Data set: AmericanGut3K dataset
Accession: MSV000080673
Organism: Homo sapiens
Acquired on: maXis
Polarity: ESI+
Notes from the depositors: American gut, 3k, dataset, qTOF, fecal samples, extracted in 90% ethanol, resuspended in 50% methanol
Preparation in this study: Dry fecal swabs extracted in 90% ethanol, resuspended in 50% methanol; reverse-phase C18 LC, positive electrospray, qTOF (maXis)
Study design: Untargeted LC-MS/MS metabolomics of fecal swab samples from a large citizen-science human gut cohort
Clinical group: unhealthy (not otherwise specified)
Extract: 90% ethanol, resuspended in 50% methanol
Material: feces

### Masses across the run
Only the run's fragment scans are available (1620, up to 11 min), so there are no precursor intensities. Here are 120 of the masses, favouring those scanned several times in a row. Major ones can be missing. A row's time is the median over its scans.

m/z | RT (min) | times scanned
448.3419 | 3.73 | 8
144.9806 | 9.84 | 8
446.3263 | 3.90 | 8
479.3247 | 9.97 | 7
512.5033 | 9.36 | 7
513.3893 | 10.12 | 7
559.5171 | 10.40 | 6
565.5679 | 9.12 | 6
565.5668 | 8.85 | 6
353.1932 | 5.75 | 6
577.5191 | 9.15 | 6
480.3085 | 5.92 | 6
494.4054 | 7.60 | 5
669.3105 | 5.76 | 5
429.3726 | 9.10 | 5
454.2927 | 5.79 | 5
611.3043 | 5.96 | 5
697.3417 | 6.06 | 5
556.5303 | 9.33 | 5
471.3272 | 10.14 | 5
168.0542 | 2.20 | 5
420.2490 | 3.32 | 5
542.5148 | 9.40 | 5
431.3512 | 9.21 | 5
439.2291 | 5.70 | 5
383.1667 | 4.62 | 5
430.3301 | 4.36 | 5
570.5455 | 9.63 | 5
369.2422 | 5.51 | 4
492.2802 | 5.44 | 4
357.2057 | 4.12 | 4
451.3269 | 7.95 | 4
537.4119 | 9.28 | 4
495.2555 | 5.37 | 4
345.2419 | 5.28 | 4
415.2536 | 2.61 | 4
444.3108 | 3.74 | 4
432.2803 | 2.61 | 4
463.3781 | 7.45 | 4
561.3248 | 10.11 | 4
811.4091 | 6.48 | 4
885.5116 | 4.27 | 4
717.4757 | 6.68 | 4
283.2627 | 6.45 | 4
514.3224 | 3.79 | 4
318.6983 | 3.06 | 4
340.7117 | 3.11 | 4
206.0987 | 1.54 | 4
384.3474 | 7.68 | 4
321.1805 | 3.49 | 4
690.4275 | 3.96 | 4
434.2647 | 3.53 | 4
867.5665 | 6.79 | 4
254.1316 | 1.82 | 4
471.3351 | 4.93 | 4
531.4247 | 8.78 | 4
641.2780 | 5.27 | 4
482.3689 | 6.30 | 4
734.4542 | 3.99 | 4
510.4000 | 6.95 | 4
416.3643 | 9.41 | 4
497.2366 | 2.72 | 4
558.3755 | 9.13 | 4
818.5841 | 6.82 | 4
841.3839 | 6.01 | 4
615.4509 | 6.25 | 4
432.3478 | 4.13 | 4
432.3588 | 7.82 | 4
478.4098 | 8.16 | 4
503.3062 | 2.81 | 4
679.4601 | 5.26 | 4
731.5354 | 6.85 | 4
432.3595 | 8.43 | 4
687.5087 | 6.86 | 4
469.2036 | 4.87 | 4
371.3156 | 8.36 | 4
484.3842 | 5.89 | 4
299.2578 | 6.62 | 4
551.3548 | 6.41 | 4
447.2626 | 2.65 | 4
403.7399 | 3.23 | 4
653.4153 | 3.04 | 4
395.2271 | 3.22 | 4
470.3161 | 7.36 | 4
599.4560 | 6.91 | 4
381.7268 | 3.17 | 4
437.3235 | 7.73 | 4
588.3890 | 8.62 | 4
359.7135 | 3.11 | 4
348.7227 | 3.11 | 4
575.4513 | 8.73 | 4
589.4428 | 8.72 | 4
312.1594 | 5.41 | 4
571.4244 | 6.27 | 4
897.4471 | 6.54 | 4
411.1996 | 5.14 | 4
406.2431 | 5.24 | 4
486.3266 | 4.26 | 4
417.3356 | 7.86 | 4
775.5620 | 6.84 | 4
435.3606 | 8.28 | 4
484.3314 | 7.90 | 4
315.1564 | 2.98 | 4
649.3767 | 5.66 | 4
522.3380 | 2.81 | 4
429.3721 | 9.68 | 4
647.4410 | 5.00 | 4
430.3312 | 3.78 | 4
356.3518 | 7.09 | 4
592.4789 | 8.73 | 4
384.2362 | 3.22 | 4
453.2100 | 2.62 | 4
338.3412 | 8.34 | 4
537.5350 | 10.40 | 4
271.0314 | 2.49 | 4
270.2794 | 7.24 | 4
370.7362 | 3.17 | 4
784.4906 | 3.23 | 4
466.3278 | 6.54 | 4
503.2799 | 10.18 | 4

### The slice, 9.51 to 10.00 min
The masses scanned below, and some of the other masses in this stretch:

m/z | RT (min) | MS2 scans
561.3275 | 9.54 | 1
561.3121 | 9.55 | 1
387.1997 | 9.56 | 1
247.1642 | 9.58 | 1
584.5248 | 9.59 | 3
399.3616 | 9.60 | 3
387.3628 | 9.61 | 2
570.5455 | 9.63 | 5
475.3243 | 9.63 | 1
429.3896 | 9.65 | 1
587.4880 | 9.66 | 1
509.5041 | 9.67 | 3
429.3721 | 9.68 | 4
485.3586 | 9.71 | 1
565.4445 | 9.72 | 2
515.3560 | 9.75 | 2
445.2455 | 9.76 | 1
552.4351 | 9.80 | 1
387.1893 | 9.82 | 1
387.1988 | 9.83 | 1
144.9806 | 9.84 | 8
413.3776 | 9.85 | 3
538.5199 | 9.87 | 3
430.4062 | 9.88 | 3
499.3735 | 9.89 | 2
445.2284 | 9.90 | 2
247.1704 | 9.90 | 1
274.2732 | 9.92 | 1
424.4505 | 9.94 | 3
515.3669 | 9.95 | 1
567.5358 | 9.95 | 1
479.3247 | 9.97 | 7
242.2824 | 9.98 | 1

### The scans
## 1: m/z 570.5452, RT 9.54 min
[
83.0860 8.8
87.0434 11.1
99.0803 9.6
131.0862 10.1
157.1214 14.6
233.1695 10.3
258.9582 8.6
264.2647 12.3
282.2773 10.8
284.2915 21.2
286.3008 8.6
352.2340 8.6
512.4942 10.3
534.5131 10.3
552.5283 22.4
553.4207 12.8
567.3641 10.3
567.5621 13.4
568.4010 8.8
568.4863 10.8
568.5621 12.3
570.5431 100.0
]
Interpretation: Tentative composition C35H72NO4+.

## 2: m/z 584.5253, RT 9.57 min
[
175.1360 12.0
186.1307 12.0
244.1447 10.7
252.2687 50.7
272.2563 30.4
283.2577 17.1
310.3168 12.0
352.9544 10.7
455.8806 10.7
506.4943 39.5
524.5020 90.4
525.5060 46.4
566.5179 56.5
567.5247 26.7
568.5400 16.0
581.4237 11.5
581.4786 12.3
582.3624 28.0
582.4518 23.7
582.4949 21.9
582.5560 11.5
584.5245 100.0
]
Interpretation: Tentatively the lipid Cer 35:1;O4 (C35H69NO5, [M+H]+).

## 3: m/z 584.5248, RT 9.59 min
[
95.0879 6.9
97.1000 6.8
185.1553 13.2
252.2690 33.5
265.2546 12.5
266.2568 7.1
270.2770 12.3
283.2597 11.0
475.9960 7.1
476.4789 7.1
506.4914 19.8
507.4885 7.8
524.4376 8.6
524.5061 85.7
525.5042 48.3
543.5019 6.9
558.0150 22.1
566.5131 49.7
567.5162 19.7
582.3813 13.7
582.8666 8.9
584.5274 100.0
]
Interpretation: Tentative composition C35H70NO5+. This scan alone may not settle the call.

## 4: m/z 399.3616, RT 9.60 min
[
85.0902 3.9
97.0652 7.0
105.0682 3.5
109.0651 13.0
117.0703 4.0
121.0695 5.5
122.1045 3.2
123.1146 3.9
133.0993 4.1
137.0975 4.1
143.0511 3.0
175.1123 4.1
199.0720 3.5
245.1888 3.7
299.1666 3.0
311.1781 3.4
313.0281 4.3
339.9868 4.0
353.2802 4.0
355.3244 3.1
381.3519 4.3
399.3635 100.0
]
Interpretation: Composition C28H47O+; not identified further.

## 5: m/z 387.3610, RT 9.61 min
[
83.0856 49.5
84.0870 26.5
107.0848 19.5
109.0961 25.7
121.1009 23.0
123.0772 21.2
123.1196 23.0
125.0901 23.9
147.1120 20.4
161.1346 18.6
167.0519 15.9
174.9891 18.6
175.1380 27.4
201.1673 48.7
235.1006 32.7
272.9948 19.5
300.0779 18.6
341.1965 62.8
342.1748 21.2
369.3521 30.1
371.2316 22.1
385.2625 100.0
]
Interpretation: Composition C27H47O+; not identified further. This scan alone may not settle the call.

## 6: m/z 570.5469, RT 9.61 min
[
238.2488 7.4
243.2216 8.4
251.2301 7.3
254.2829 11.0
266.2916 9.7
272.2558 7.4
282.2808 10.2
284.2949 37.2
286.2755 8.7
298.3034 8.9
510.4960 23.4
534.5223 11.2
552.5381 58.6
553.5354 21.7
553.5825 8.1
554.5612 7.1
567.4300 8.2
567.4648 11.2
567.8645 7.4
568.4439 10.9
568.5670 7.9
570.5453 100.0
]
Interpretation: Composition C35H72NO4+; not identified further. This scan alone may not settle the call.

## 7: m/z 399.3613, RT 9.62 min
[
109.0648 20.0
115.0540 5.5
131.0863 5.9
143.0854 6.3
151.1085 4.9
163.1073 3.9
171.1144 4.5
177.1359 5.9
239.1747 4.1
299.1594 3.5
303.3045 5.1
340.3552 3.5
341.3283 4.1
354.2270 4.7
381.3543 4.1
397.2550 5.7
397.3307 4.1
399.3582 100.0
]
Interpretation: Tentative formulas, best first: C28H47O+ 0.55. If C28H47O+: assigned ions: 303.3045 C22H39+, 143.0854 C11H11+, 115.0540 C9H7+, 109.0648 C7H9O+.

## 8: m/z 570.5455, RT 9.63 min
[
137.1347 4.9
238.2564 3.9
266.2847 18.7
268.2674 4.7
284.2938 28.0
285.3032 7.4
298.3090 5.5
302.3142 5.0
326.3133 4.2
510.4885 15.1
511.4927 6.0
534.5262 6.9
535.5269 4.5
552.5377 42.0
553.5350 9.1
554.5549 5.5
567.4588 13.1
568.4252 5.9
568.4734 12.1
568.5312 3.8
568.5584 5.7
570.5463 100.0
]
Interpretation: Composition C35H72NO4+; not identified further.

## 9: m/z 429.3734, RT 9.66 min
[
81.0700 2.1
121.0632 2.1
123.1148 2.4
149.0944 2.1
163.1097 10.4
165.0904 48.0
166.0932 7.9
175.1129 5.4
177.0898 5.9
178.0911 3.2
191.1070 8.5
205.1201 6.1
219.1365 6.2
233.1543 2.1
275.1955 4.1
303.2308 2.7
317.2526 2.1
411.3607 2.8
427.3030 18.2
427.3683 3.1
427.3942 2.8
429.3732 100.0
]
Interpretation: Composition C29H49O2+; not identified further. This scan alone may not settle the call. Estimated probability 0.94.
Peak assignments:
  429.3732 C29H49O2+ (precursor)
  411.3607 C29H47O+ (loss of H2O)
  303.2308 C20H31O2+
  233.1543 C15H21O2+
  219.1365 C14H19O2+
  191.1070 C12H15O2+
  177.0898 C11H13O2+
  165.0904 C10H13O2+
  81.0700 C6H9+

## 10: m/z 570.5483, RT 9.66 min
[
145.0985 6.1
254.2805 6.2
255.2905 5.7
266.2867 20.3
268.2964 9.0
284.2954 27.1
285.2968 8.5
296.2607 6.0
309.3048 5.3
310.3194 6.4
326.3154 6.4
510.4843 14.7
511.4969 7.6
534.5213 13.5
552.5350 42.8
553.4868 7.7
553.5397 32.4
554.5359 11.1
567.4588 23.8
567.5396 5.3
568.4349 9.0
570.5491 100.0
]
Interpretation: Tentative formulas, best first: C35H72NO4+ 0.71. The first would be C35H71NO4 as [M+H]+. If C35H72NO4+: assigned product ions: 552.5350 C35H70NO3+, 534.5213 C35H68NO2+, 510.4843 C32H64NO3+, 284.2954 C18H38NO+. Neutral losses: H2O to 552.5350.

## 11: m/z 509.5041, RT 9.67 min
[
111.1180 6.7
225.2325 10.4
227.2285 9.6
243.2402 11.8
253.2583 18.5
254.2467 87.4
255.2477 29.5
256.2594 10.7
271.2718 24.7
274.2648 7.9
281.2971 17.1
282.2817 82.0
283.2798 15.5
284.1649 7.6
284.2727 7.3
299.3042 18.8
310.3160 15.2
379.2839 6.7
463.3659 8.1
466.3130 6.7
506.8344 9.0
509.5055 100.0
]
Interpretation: Tentative composition C32H65N2O2+. This scan alone may not settle the call.

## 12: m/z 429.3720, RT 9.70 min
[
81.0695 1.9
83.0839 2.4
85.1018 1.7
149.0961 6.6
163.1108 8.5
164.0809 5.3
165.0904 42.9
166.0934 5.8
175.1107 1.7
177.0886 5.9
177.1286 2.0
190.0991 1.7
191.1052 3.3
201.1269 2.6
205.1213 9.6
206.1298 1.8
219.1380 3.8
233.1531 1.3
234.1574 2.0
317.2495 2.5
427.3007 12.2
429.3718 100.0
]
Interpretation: Likely formula C29H48O2 ([M+H]+, ion C29H49O2+). Estimated probability 0.71. Class: Prenol lipids.
Peak assignments:
  429.3718 C29H49O2+ (precursor)
  219.1380 C14H19O2+
  205.1213 C13H17O2+
  201.1269 C14H17O+
  191.1052 C12H15O2+
  175.1107 C12H15O+
  165.0904 C10H13O2+
  163.1108 C11H15O+
  149.0961 C10H13O+
  81.0695 C6H9+

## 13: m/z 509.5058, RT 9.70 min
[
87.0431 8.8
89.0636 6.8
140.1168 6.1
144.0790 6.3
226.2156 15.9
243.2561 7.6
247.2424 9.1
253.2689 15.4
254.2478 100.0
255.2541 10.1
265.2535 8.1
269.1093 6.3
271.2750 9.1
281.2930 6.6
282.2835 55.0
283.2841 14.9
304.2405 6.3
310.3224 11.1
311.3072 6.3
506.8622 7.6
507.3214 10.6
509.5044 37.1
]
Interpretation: Tentative composition C32H65N2O2+. This scan alone may not settle the call. Estimated probability 0.75.
Peak assignments:
  509.5044 C32H65N2O2+ (precursor)
  281.2930 C18H37N2+
  271.2750 C16H35N2O+
  265.2535 C18H33O+
  254.2478 C16H32NO+
  247.2424 C18H31+
  226.2156 C14H28NO+
  87.0431 C4H7O2+
Ranked candidates for C32H64N2O2 [M+H]+:
  N-[2-(tetradecanoylamino)ethyl]hexadecanamide, CCCCCCCCCCCCCCCC(=O)NCCNC(=O)CCCCCCCCCCCCC, p=0.11
  N-[4-(tetradecanoylamino)butyl]tetradecanamide, CCCCCCCCCCCCCC(=O)NCCCCNC(=O)CCCCCCCCCCCCC, p=0.03
  none of these, p=0.86

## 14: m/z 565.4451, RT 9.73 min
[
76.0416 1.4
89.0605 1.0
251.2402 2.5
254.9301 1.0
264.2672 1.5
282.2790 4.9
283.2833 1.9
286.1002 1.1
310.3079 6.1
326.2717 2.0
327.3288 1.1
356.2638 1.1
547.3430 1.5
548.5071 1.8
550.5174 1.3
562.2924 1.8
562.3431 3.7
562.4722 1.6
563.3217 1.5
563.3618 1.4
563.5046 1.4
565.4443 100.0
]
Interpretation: Tentative composition C32H62NaO6+. Another ion of the same compound would help confirm this.

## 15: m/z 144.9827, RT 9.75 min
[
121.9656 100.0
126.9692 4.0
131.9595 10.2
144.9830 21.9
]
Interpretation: Likely inorganic or metal-containing ion. Estimated probability 0.80.

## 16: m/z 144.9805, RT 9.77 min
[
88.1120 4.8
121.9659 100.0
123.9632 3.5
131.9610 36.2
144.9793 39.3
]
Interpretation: Likely inorganic or metal-containing ion. Estimated probability 0.80.

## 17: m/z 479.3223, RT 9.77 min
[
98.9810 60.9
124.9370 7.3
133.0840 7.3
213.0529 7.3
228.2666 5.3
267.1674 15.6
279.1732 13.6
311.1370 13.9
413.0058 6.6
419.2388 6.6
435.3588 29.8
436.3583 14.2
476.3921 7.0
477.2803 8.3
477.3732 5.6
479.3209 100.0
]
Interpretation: Tentative composition C28H47O4S+. This scan alone may not settle the call. Much of the strong signal is not assigned to this ion.

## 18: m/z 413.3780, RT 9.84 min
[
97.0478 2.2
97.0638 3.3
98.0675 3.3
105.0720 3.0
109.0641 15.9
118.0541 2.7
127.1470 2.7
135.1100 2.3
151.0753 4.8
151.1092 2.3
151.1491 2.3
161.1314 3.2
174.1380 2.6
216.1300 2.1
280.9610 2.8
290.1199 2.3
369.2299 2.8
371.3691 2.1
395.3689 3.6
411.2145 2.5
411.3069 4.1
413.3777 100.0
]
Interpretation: Tentative composition C29H49O+.

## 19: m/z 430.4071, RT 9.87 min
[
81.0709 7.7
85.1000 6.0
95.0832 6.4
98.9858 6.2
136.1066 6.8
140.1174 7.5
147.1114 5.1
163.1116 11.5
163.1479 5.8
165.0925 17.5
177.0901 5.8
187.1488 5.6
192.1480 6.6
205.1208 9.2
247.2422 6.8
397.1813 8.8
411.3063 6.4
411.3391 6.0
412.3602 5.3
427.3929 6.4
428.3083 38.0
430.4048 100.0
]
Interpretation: Tentative composition C29H52NO+. This scan alone may not settle the call.

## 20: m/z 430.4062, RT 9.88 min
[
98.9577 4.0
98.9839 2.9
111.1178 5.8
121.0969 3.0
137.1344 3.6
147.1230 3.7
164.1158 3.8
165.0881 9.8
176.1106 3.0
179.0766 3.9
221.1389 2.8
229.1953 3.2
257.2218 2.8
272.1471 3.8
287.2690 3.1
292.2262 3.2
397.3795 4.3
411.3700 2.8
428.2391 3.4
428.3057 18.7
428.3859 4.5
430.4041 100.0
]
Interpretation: Tentative composition C29H52NO+. This scan alone may not settle the call.

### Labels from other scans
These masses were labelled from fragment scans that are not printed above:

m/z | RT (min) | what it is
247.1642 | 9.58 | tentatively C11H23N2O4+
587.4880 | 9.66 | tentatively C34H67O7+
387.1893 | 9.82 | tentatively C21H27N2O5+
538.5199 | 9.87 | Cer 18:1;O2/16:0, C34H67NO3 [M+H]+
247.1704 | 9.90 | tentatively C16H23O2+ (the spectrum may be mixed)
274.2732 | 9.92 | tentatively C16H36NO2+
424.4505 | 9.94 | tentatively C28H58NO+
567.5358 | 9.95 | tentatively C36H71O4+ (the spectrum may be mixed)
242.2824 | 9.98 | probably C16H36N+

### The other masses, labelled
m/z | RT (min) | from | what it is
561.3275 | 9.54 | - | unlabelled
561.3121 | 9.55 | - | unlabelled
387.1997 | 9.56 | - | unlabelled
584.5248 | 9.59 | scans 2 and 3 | tentatively Cer 35:1;O4, C35H69NO5 [M+H]+
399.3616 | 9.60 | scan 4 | probably C28H47O+
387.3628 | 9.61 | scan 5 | probably C27H47O+
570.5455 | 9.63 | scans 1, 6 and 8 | tentatively C35H72NO4+
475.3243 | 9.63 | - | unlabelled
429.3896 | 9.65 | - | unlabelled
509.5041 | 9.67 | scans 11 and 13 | tentatively C32H65N2O2+
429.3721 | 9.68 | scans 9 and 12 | probably C29H48O2 [M+H]+
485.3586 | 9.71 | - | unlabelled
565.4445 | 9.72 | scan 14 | tentatively C32H62NaO6+
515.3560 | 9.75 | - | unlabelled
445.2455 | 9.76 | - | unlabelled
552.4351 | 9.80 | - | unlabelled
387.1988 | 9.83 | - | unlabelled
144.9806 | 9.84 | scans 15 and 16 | probably an inorganic or metal-containing ion
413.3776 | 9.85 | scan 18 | tentatively C29H49O+
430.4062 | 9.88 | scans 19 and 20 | tentatively C29H52NO+
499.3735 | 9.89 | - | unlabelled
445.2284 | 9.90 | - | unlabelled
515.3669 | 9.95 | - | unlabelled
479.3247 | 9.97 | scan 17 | tentatively C28H47O4S+ (the spectrum may be mixed)